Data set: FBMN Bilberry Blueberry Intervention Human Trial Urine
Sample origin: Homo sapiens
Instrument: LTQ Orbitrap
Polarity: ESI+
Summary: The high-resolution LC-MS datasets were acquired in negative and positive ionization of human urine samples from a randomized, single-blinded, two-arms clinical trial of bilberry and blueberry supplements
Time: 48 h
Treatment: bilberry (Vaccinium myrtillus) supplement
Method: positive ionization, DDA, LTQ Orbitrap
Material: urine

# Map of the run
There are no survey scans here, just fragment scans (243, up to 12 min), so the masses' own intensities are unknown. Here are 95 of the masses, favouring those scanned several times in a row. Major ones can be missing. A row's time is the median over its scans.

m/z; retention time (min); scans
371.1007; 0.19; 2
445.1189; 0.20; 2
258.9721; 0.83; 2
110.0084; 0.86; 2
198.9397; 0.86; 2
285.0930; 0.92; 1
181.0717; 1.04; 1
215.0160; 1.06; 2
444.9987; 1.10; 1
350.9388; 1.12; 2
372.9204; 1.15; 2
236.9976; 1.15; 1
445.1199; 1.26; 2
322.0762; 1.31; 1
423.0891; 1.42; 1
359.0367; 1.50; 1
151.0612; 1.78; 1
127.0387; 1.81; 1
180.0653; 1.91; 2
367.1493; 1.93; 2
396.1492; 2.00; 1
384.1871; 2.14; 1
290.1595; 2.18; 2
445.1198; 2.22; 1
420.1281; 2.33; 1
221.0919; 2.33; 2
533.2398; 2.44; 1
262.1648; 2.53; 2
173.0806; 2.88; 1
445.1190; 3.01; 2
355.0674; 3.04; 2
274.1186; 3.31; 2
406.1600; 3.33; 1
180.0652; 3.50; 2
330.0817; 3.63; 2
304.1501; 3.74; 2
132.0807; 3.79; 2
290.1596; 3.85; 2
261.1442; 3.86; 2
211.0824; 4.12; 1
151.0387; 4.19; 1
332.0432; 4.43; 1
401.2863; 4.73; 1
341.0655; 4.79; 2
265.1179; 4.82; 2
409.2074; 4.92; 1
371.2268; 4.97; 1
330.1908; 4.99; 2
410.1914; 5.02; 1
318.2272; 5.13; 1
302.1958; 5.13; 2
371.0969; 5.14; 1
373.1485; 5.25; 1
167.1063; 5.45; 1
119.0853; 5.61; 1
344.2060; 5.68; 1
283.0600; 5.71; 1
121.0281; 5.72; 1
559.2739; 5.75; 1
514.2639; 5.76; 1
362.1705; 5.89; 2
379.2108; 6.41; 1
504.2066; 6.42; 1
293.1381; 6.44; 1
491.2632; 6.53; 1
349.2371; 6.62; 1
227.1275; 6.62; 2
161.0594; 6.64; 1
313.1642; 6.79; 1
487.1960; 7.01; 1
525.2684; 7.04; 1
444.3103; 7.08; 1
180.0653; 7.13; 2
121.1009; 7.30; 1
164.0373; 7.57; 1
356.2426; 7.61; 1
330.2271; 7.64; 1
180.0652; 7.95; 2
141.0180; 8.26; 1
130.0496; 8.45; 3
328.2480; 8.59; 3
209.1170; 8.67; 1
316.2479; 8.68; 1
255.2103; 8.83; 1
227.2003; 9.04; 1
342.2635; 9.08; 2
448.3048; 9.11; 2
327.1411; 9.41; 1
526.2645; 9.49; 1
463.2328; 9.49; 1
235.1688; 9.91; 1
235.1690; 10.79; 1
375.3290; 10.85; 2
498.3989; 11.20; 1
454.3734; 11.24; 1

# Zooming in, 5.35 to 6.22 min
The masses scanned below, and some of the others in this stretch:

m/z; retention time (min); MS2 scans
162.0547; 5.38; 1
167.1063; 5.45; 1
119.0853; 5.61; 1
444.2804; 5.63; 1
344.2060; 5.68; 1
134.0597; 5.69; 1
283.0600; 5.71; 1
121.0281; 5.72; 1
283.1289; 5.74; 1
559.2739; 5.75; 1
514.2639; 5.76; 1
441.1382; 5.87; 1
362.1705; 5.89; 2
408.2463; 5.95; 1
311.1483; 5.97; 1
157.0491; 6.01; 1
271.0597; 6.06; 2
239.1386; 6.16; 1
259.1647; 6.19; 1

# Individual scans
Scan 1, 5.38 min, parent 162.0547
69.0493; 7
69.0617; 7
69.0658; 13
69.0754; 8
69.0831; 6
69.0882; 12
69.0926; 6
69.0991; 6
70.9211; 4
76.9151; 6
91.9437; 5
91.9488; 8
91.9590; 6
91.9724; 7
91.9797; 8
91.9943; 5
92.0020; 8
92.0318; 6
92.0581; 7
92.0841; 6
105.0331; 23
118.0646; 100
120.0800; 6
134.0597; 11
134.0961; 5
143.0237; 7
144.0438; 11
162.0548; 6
Ion C9H8NO2+, likely [M+H]+ of C9H7NO2; structure open. Confidence 0.99.
Peaks:
  m/z 105.0331 C7H5O+ (C2H3NO lost)
  m/z 118.0646 C8H8N+ (CO2 lost)
  m/z 134.0597 C8H8NO+ (CO lost)
  m/z 144.0438 C9H6NO+ (H2O lost)
  m/z 162.0548 C9H8NO2+ precursor
Possible structures for C9H7NO2 [M+H]+ (probability):
  Indole-3-carboxylic acid, O=C(O)c1c[nH]c2ccccc12: 0.25
  Indole-5-carboxylic acid, O=C(O)c1ccc2[nH]ccc2c1: 0.03
  other: 0.72

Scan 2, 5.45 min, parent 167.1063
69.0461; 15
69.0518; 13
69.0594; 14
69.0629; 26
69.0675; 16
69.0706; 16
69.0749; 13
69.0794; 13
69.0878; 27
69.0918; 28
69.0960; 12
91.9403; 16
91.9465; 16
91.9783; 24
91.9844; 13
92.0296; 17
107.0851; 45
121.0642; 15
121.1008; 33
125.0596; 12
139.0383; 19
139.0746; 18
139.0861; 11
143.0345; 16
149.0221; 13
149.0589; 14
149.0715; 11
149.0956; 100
Ion C10H15O2+, likely [M+H]+ of C10H14O2; structure open. Some main peaks are unassigned, so the spectrum may be mixed.

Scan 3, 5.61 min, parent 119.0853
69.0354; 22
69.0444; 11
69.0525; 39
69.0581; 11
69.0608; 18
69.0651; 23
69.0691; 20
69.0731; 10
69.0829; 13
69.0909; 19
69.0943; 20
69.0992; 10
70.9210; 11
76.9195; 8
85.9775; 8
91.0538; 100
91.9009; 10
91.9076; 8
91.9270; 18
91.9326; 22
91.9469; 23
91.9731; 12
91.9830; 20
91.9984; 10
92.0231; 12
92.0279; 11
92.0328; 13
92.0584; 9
Best ion formula, uncertain: C9H11+. Some main peaks are unassigned, so the spectrum may be mixed.

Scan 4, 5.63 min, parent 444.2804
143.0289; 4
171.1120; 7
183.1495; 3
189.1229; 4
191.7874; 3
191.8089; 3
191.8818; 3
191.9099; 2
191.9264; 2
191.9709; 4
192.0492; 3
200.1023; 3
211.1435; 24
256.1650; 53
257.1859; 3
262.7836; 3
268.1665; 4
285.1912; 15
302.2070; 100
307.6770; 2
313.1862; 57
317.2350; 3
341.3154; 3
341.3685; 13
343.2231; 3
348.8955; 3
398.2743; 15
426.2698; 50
Ion C20H38N5O6+, likely [M+H]+ of C20H37N5O6; structure open. Confidence 0.74.
Peaks:
  m/z 171.1120 C8H15N2O2+
  m/z 211.1435 C11H19N2O2+
  m/z 256.1650 C12H22N3O3+ (C8H16N2O3 lost)
  m/z 285.1912 C13H25N4O3+ (C7H13NO3 lost)
  m/z 302.2070 C14H28N3O4+ (C6H10N2O2 lost)
  m/z 313.1862 C14H25N4O4+ (C6H13NO2 lost)
  m/z 398.2743 C19H36N5O4+ (CH2O2 lost)
  m/z 426.2698 C20H36N5O5+ (H2O lost)

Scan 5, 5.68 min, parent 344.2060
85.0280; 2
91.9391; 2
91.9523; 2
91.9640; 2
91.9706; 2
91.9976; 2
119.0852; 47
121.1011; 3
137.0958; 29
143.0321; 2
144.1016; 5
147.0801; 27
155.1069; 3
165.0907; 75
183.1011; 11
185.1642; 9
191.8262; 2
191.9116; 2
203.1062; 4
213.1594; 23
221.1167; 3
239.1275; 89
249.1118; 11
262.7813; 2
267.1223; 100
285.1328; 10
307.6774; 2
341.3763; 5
Composition C17H30NO6+; not identified further. Confidence 0.98.
Peaks:
  m/z 119.0852 C9H11+
  m/z 137.0958 C9H13O+
  m/z 147.0801 C10H11O+
  m/z 165.0907 C10H13O2+ (C7H17NO4 lost)
  m/z 183.1011 C10H15O3+ (C7H15NO3 lost)
  m/z 239.1275 C13H19O4+ (C4H11NO2 lost)
  m/z 249.1118 C14H17O4+
  m/z 267.1223 C14H19O5+
  m/z 285.1328 C14H21O6+ (C3H9N lost)

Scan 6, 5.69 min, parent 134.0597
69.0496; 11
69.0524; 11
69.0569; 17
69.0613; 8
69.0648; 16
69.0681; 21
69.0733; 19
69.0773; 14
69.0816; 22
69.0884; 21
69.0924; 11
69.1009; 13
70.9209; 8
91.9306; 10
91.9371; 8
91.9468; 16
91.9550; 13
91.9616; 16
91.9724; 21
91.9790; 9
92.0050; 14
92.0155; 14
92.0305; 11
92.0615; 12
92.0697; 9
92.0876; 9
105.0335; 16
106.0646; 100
Composition C8H8NO+; not identified further. Some main peaks are unassigned, so the spectrum may be mixed.

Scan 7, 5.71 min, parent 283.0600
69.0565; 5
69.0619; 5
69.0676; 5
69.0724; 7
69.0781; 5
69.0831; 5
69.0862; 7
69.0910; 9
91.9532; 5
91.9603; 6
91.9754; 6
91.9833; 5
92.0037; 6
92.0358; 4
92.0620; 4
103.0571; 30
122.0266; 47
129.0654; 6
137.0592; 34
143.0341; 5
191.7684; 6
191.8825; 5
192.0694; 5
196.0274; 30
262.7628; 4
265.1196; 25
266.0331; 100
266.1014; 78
Neutral losses: NH3 to 266.0331. No confident formula. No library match.

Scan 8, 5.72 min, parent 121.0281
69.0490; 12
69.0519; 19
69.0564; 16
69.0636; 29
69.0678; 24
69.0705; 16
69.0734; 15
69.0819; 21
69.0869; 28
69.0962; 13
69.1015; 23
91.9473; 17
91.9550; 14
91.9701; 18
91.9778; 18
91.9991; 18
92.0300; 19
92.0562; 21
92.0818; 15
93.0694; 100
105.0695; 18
No confident formula. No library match.

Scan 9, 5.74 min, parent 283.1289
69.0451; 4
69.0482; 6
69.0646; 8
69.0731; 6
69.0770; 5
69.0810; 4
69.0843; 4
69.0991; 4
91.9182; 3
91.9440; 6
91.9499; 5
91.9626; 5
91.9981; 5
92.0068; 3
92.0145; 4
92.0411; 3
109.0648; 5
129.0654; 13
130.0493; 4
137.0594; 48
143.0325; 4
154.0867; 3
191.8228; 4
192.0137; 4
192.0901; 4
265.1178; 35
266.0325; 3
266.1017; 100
Ion C13H19N2O5+, likely [M+H]+ of C13H18N2O5; structure open. Confidence 0.88. Likely class: Carboxylic acids and derivatives.
Peaks:
  m/z 91.9981 CH2NO4+ (C12H17NO lost)
  m/z 109.0648 C7H9O+ (C6H10N2O4 lost)
  m/z 129.0654 C5H9N2O2+ (C8H10O3 lost)
  m/z 130.0493 C5H8NO3+ (C8H11NO2 lost)
  m/z 137.0594 C8H9O2+ (C5H10N2O3 lost)
  m/z 265.1178 C13H17N2O4+ (H2O lost)
  m/z 266.1017 C13H16NO5+ (NH3 lost)

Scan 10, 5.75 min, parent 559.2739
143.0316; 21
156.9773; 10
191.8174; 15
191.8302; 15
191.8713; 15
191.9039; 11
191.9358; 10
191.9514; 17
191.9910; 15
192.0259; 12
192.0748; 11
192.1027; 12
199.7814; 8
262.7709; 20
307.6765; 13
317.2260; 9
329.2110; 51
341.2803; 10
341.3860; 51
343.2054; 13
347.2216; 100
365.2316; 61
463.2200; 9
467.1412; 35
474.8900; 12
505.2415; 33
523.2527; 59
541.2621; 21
Ion C27H43O12+, likely [M+H]+ of C27H42O12; structure open. Confidence 0.76.
Peaks:
  m/z 317.2260 C24H29+
  m/z 329.2110 C21H29O3+
  m/z 347.2216 C21H31O4+
  m/z 365.2316 C21H33O5+ (C6H10O7 lost)
  m/z 505.2415 C27H37O9+ (3 H2O lost)
  m/z 523.2527 C27H39O10+ (2 H2O lost)
  m/z 541.2621 C27H41O11+ (H2O lost)

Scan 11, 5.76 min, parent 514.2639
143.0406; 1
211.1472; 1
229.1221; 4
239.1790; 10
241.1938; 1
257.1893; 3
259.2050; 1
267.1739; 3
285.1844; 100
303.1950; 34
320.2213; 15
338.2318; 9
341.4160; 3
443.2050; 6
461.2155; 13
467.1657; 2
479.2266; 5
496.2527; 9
Composition C25H40NO10+; not identified further. Confidence 1.00. Likely class: Organooxygen compounds.
Peaks:
  m/z 239.1790 C18H23+
  m/z 285.1844 C19H25O2+
  m/z 303.1950 C19H27O3+
  m/z 320.2213 C19H30NO3+ (C6H10O7 lost)
  m/z 338.2318 C19H32NO4+ (C6H8O6 lost)
  m/z 443.2050 C25H31O7+
  m/z 461.2155 C25H33O8+ (2 H2O + NH3 lost)
  m/z 479.2266 C25H35O9+ (H2O + NH3 lost)
  m/z 496.2527 C25H38NO9+ (H2O lost)

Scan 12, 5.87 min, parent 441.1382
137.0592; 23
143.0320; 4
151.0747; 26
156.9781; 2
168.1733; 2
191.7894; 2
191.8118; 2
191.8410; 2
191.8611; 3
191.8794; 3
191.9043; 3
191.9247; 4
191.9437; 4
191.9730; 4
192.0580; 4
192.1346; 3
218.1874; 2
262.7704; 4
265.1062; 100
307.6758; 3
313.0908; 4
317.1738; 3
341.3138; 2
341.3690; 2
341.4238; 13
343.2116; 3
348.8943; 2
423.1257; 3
Best ion formula, uncertain: C20H25O11+. A better scan would help confirm this. Confidence 0.78.
Peaks:
  m/z 137.0592 C8H9O2+
  m/z 151.0747 C9H11O2+
  m/z 265.1062 C14H17O5+ (C6H8O6 lost)

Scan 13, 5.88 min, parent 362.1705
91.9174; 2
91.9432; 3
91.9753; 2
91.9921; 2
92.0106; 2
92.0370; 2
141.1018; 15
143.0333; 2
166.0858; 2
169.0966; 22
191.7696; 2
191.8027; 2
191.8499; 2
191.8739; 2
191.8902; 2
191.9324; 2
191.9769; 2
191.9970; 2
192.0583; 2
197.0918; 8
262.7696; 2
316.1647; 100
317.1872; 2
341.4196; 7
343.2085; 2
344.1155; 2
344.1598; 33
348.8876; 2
Ion C18H24N3O5+, likely [M+H]+ of C18H23N3O5; structure open. Confidence 0.83.
Peaks:
  m/z 141.1018 C7H13N2O+
  m/z 169.0966 C8H13N2O2+ (C10H11NO3 lost)
  m/z 197.0918 C9H13N2O3+ (C9H11NO2 lost)
  m/z 316.1647 C17H22N3O3+ (CH2O2 lost)
  m/z 344.1598 C18H22N3O4+ (H2O lost)

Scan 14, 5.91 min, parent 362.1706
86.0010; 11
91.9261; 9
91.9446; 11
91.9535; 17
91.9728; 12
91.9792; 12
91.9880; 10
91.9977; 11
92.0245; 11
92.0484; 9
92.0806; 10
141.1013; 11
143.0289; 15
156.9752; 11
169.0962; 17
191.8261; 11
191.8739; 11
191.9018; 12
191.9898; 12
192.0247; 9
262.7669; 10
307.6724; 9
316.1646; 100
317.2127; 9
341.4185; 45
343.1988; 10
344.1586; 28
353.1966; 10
Ion C18H24N3O5+, likely [M+H]+ of C18H23N3O5; structure open. Confidence 0.80.
Peaks:
  m/z 91.9977 CH2NO4+
  m/z 92.0245 C4H2N3+
  m/z 92.0484 C6H6N+
  m/z 141.1013 C7H13N2O+
  m/z 169.0962 C8H13N2O2+ (C10H11NO3 lost)
  m/z 316.1646 C17H22N3O3+ (CH2O2 lost)
  m/z 344.1586 C18H22N3O4+ (H2O lost)

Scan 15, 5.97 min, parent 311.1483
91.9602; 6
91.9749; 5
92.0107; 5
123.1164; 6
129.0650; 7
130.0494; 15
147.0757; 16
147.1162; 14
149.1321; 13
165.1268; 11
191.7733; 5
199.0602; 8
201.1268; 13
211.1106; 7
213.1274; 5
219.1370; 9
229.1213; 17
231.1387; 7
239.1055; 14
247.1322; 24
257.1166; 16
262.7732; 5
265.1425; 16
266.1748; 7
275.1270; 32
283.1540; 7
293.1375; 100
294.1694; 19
Ion C16H23O6+, likely [M+H]+ of C16H22O6; structure open. Confidence 0.86.
Peaks:
  m/z 123.1164 C9H15+ (C7H8O6 lost)
  m/z 147.1162 C11H15+ (C5H8O6 lost)
  m/z 149.1321 C11H17+ (C5H6O6 lost)
  m/z 165.1268 C11H17O+ (C5H6O5 lost)
  m/z 199.0602 C9H11O5+ (C7H12O lost)
  m/z 201.1268 C14H17O+ (C2H6O5 lost)
  m/z 211.1106 C15H15O+
  m/z 213.1274 C15H17O+
  m/z 219.1370 C14H19O2+ (C2H4O4 lost)
  m/z 229.1213 C15H17O2+
  m/z 239.1055 C16H15O2+
  m/z 247.1322 C15H19O3+ (CH2O2 + H2O lost)
  m/z 257.1166 C16H17O3+ (3 H2O lost)
  m/z 265.1425 C15H21O4+ (CH2O2 lost)
  m/z 275.1270 C16H19O4+ (2 H2O lost)
  m/z 283.1540 C15H23O5+ (CO lost)
  m/z 293.1375 C16H21O5+ (H2O lost)

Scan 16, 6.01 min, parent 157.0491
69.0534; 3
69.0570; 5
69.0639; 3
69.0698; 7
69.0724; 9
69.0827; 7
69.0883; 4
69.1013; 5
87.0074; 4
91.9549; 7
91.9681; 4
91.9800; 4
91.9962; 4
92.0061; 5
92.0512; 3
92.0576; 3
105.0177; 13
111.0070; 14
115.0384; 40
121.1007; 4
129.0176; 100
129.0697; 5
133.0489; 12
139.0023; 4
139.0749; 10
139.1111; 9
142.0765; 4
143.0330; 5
Ion C7H9O4+, likely [M+H]+ of C7H8O4; structure open. Confidence 0.80.
Peaks:
  m/z 69.0698 C5H9+ (C2O4 lost)
  m/z 105.0177 C3H5O4+ (C4H4 lost)
  m/z 111.0070 C5H3O3+ (C2H6O lost)
  m/z 115.0384 C5H7O3+ (C2H2O lost)
  m/z 129.0176 C5H5O4+ (C2H4 lost)
  m/z 143.0330 C6H7O4+ (CH2 lost)

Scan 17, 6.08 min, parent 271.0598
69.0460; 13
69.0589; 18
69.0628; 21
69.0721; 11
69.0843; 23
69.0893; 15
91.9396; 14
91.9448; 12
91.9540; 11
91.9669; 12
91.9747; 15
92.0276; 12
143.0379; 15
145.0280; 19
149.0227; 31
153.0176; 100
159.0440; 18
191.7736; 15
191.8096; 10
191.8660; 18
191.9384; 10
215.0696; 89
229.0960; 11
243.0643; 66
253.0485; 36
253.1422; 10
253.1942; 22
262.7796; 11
Composition C15H11O5+; not identified further. Confidence 1.00.
Peaks:
  m/z 145.0280 C9H5O2+ (C6H6O3 lost)
  m/z 149.0227 C8H5O3+ (C7H6O2 lost)
  m/z 153.0176 C7H5O4+ (C8H6O lost)
  m/z 159.0440 C10H7O2+ (C5H4O3 lost)
  m/z 215.0696 C13H11O3+ (C2O2 lost)
  m/z 243.0643 C14H11O4+ (CO lost)
  m/z 253.0485 C15H9O4+ (H2O lost)

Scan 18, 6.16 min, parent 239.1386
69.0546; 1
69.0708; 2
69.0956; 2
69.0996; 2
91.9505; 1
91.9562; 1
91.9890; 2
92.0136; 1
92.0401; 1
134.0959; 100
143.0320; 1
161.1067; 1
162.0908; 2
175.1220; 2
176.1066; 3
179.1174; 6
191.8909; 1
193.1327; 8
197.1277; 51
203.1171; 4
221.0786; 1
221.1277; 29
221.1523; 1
Ion C12H19N2O3+, likely [M+H]+ of C12H18N2O3; structure open. Confidence 0.96.
Peaks:
  m/z 134.0959 C9H12N+ (C3H7NO3 lost)
  m/z 179.1174 C10H15N2O+ (C2H4O2 lost)
  m/z 193.1327 C11H17N2O+ (CH2O2 lost)
  m/z 197.1277 C10H17N2O2+ (C2H2O lost)
  m/z 221.1277 C12H17N2O2+ (H2O lost)
Possible structures for C12H18N2O3 [M+H]+ (probability):
  CC(=O)NC(CCCCn1cccc1)C(=O)O (in silico): 0.13
  CC(=O)c1cccn1CCCCC(N)C(=O)O (in silico): 0.06
  other: 0.81

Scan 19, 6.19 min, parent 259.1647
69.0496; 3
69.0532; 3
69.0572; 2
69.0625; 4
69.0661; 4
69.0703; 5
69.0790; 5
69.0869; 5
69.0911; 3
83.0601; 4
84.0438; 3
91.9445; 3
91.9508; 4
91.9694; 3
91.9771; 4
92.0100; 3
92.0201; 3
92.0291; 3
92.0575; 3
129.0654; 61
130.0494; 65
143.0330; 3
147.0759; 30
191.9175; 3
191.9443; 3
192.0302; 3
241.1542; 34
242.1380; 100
Likely Gln-C7:0, CCCCCCC(=O)NC(CCC(N)=O)C(=O)O or a close isomer (C12H22N2O4, [M+H]+). Confidence 0.72.
Peaks:
  m/z 69.0703 C5H9+ (C7H14N2O4 lost)
  m/z 83.0601 C4H7N2+ (C8H16O4 lost)
  m/z 129.0654 C5H9N2O2+ (C7H14O2 lost)
  m/z 130.0494 C5H8NO3+ (C7H15NO lost)
  m/z 147.0759 C5H11N2O3+ (C7H12O lost)
  m/z 241.1542 C12H21N2O3+ (H2O lost)
  m/z 242.1380 C12H20NO4+ (NH3 lost)
Possible structures for C12H22N2O4 [M+H]+ (probability):
  Gln-C7:0, CCCCCCC(=O)NC(CCC(N)=O)C(=O)O: 0.48
  other: 0.52

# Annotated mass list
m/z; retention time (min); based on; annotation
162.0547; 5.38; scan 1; probably C9H7NO2 [M+H]+
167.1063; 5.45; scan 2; probably C10H14O2 [M+H]+ (the spectrum may be mixed)
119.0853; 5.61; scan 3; tentatively C9H11+ (the spectrum may be mixed)
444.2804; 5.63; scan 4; probably C20H37N5O6 [M+H]+
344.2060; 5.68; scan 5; C17H30NO6+
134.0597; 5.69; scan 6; probably C8H8NO+ (the spectrum may be mixed)
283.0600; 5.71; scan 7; no label
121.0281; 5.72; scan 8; no label
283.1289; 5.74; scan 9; probably C13H18N2O5 [M+H]+
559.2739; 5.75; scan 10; probably C27H42O12 [M+H]+
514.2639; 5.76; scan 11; C25H40NO10+
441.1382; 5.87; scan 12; tentatively C20H25O11+
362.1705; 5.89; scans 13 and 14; probably C18H23N3O5 [M+H]+
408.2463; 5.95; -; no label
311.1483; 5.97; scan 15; probably C16H22O6 [M+H]+
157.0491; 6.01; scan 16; probably C7H8O4 [M+H]+
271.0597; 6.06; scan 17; C15H11O5+
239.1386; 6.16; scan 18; probably C12H18N2O3 [M+H]+
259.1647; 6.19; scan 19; likely Gln-C7:0 or an isomer, C12H22N2O4 [M+H]+